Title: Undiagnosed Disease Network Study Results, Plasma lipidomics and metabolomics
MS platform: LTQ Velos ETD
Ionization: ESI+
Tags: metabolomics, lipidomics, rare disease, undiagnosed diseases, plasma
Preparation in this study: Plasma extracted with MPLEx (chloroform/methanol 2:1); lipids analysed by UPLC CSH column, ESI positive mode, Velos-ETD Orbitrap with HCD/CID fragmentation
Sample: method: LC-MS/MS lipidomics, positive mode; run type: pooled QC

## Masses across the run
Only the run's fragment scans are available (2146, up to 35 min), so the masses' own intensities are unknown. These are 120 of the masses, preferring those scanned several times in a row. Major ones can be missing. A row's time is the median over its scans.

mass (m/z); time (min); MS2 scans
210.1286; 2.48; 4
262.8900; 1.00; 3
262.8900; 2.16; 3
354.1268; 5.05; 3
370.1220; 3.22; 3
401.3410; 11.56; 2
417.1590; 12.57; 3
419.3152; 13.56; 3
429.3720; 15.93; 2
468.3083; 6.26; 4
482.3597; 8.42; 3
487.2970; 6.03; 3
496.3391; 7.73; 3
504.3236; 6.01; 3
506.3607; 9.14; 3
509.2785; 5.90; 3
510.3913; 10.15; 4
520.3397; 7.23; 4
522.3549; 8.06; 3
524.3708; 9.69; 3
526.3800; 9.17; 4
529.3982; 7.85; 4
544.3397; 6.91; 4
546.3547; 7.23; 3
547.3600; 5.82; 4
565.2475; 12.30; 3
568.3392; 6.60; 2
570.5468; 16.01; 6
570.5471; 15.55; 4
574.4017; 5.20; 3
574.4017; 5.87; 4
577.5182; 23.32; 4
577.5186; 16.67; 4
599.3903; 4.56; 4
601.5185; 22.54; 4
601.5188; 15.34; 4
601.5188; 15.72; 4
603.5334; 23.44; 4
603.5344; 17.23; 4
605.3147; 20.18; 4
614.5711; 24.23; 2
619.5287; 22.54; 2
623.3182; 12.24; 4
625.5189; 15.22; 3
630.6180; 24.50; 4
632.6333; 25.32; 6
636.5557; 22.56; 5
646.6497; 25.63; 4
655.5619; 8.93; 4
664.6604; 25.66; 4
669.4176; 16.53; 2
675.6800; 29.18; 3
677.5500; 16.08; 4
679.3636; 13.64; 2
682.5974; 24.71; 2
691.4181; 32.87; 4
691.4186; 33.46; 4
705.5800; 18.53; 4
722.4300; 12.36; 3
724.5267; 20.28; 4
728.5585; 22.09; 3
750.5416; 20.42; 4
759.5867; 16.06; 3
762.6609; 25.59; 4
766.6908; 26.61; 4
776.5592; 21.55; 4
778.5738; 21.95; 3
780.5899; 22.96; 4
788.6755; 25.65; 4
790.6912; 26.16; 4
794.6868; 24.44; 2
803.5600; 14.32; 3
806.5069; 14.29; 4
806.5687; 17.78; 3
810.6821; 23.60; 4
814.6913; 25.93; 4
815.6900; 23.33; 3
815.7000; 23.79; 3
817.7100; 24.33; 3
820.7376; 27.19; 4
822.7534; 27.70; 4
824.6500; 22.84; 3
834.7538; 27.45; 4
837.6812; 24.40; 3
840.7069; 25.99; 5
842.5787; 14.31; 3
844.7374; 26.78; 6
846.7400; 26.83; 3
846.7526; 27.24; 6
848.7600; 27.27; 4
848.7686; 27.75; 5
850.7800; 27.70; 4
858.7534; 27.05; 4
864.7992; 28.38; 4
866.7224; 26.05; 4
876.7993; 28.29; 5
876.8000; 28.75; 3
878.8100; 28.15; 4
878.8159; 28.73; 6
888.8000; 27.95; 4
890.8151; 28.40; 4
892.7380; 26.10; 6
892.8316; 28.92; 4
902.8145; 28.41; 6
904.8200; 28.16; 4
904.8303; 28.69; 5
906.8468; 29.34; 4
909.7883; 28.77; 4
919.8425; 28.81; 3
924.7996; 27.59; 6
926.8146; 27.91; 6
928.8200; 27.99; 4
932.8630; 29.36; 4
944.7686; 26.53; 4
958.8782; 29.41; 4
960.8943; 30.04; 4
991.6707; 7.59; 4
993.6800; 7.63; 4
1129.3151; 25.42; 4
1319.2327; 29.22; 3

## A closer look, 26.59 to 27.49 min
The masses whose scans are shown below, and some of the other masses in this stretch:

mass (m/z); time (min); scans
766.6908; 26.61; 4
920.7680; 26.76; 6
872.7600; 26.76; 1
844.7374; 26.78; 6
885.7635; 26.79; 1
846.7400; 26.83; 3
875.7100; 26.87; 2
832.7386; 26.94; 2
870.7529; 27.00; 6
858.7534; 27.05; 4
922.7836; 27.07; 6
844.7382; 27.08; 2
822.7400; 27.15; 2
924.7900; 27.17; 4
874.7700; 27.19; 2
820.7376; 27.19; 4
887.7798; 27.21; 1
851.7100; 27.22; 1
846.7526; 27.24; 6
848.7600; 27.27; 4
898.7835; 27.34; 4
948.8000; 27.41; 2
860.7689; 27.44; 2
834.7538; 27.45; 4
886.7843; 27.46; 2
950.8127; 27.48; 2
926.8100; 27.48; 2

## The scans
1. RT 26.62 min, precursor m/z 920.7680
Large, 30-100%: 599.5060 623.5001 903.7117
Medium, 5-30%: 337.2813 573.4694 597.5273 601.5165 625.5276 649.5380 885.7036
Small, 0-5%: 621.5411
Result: Ion formula C59H102NO6+; adduct and structure open.

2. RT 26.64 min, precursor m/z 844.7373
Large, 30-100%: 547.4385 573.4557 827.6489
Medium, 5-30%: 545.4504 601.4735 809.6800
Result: Ion formula C53H98NO6+; adduct and structure open. A better scan would help confirm this.

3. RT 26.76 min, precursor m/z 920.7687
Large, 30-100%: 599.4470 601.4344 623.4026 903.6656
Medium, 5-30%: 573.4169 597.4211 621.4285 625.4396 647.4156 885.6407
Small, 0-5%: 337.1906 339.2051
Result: Best ion formula, uncertain: C59H102NO6+. Much of the strong signal is not assigned to this ion.

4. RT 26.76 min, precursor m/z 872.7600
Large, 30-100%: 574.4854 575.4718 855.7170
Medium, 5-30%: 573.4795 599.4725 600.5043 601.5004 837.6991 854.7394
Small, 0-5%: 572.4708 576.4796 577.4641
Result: Ion formula C55H100NO6+; adduct and structure open. What was isolated is the M+2 isotope of that ion.

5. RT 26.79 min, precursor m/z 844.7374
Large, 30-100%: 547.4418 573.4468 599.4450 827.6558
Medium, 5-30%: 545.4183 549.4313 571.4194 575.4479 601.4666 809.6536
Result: Ion formula C53H98NO6+; adduct and structure open. A better scan would help confirm this. Much of the strong signal is not assigned to this ion.

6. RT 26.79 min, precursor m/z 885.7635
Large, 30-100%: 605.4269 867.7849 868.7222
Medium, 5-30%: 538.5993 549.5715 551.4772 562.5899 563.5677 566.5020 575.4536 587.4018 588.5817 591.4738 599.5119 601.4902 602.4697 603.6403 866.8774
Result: Best ion formula, uncertain: C55H101N2O6+. Another ion of the same compound would help confirm this.

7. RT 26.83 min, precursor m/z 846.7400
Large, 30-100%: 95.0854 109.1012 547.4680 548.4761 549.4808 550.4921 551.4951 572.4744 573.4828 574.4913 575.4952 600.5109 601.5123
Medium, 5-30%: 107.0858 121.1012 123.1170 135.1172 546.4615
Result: Best ion formula, uncertain: C53H98NO6+. What was isolated is the M+2 isotope of that ion.

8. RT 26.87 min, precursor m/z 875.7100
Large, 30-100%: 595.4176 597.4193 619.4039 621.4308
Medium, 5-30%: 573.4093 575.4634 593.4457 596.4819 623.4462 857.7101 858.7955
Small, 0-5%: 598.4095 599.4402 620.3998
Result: Ion formula C55H96NaO6+; adduct and structure open. A better scan would help confirm this.

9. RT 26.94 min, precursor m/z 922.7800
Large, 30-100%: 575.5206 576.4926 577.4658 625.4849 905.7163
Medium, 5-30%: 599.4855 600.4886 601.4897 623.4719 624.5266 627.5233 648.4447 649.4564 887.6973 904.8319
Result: Best ion formula, uncertain: C59H104NO6+. A better scan would help confirm this.

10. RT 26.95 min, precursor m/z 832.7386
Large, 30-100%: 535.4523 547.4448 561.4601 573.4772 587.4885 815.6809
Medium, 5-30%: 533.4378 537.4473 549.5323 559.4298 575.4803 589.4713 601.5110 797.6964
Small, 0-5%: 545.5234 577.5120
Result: Best ion formula, uncertain: C52H98NO6+. A better scan would help confirm this. Much of the strong signal is not assigned to this ion.

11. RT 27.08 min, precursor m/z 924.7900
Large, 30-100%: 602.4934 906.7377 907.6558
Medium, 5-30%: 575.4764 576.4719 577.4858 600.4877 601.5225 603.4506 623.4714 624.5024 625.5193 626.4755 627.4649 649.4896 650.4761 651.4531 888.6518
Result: Ion formula C59H104NO6+; adduct and structure open. What was isolated is the M+2 isotope of that ion.

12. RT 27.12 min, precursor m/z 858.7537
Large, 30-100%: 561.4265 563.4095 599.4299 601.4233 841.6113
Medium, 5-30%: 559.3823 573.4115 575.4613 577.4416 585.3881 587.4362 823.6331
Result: Best ion formula, uncertain: C54H100NO6+. Much of the strong signal is not assigned to this ion.

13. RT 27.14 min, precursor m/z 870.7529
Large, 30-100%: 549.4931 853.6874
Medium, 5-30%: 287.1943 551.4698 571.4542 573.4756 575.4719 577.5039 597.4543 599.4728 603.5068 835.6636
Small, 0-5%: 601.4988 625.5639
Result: Ion formula C55H100NO6+; adduct and structure open.

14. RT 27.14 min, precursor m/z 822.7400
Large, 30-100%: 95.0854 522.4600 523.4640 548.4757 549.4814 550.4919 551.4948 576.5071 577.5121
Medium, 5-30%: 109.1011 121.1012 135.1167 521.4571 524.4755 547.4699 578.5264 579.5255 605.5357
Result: Low-mass fragments fit 135.1167 C10H15+, 121.1012 C9H13+, 109.1011 C8H13+, 95.0854 C7H11+.

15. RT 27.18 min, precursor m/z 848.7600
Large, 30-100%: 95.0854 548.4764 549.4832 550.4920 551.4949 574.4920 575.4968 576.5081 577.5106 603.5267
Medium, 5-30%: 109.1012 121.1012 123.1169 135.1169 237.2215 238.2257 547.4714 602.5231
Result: Ion formula C53H100NO6+; adduct and structure open. What was isolated is the M+2 isotope of that ion.

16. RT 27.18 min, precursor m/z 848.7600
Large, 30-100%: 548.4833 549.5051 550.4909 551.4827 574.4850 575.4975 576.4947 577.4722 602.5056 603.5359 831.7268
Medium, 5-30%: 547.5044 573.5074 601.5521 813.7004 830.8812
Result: Ion formula C53H100NO6+; adduct and structure open. What was isolated is the M+2 isotope of that ion.

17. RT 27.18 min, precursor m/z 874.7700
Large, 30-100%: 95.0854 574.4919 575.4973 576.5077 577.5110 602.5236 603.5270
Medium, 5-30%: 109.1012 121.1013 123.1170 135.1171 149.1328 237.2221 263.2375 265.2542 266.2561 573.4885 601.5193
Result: Low-mass fragments fit 149.1328 C11H17+, 135.1171 C10H15+, 123.1170 C9H15+, 121.1013 C9H13+, 109.1012 C8H13+, 95.0854 C7H11+.

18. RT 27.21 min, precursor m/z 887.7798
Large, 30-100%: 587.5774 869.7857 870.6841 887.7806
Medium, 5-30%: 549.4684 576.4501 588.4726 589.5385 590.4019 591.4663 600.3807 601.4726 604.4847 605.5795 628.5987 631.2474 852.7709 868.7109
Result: Best ion formula, uncertain: C55H103N2O6+. Another ion of the same compound would help confirm this.

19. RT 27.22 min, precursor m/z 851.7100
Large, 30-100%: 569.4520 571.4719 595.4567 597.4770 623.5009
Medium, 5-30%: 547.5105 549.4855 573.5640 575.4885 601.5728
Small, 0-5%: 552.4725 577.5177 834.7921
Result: Likely formula C53H96O6 ([M+Na]+, ion C53H96NaO6+). Estimated probability 0.87. Likely class: Glycerolipids.
Peak assignments:
547.5105 C36H67O3+
549.4855 C33H66NaO4+
569.4520 C35H62NaO4+
623.5009 C39H68NaO4+

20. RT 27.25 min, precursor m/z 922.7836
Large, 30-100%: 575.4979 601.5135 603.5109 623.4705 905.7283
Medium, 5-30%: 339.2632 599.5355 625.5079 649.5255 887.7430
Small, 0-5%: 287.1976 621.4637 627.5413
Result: Ion formula C59H104NO6+; adduct and structure open. A better scan would help confirm this.

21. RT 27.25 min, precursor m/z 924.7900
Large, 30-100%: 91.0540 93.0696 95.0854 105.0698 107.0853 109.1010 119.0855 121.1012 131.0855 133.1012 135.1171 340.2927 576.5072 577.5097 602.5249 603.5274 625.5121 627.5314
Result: Best ion formula, uncertain: C59H104NO6+.

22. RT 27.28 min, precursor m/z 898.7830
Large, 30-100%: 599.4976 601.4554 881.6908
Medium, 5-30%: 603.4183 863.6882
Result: Best ion formula, uncertain: C57H104NO6+. A better scan would help confirm this. Much of the strong signal is not assigned to this ion.

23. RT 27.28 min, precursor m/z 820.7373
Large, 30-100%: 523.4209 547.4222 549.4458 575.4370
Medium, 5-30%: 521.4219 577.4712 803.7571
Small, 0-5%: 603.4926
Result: Ion formula C51H98NO6+; adduct and structure open. A better scan would help confirm this. Much of the strong signal is not assigned to this ion.

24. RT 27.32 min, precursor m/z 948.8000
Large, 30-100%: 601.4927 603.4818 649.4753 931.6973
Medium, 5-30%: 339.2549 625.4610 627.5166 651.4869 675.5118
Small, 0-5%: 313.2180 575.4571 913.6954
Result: Best ion formula, uncertain: C61H106NO6+. A better scan would help confirm this.

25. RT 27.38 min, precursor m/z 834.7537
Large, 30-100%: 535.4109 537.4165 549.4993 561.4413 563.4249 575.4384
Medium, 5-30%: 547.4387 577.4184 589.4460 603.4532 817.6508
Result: Best ion formula, uncertain: C52H100NO6+. Much of the strong signal is not assigned to this ion.

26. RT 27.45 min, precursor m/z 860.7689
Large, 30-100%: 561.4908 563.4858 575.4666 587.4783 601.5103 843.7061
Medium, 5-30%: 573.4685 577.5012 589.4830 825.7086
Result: Ion formula C54H102NO6+; adduct and structure open.

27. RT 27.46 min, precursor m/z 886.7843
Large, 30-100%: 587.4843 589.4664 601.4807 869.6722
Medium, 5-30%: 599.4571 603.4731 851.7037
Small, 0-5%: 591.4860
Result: Best ion formula, uncertain: C56H104NO6+. Much of the strong signal is not assigned to this ion.

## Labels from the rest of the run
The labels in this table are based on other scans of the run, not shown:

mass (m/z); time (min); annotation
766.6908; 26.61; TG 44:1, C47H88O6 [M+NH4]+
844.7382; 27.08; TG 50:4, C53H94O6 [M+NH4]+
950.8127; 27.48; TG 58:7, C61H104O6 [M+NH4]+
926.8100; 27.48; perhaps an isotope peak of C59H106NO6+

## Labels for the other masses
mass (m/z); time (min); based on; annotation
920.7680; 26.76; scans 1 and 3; probably C59H102NO6+
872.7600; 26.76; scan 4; perhaps an isotope peak of C55H100NO6+
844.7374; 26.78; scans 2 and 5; probably C53H98NO6+
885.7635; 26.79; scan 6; tentatively C55H101N2O6+
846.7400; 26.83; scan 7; perhaps an isotope peak of C53H98NO6+
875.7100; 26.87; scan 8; probably C55H96NaO6+
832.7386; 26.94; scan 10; tentatively C52H98NO6+ (the spectrum may be mixed)
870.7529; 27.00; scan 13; probably C55H100NO6+
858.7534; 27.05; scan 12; tentatively C54H100NO6+ (the spectrum may be mixed)
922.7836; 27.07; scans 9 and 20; tentatively C59H104NO6+
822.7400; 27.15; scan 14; unknown
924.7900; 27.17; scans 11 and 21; perhaps an isotope peak of C59H104NO6+
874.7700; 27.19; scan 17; unknown
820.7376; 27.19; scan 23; probably C51H98NO6+ (the spectrum may be mixed)
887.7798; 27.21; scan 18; tentatively C55H103N2O6+
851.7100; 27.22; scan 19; probably C53H96O6 [M+Na]+
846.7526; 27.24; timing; probably [M+NH4]+ of the molecule that gives 851.7100 (C53H96O6)
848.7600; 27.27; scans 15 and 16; perhaps an isotope peak of C53H100NO6+
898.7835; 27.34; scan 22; tentatively C57H104NO6+ (the spectrum may be mixed)
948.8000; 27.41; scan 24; tentatively C61H106NO6+
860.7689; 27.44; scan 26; probably C54H102NO6+
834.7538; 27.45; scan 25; tentatively C52H100NO6+ (the spectrum may be mixed)
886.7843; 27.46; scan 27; tentatively C56H104NO6+ (the spectrum may be mixed)

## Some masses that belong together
- At 27.22 min, 2 masses probably come from one molecule, C53H96O6: 851.7100 [M+Na]+ and 846.7526 [M+NH4]+.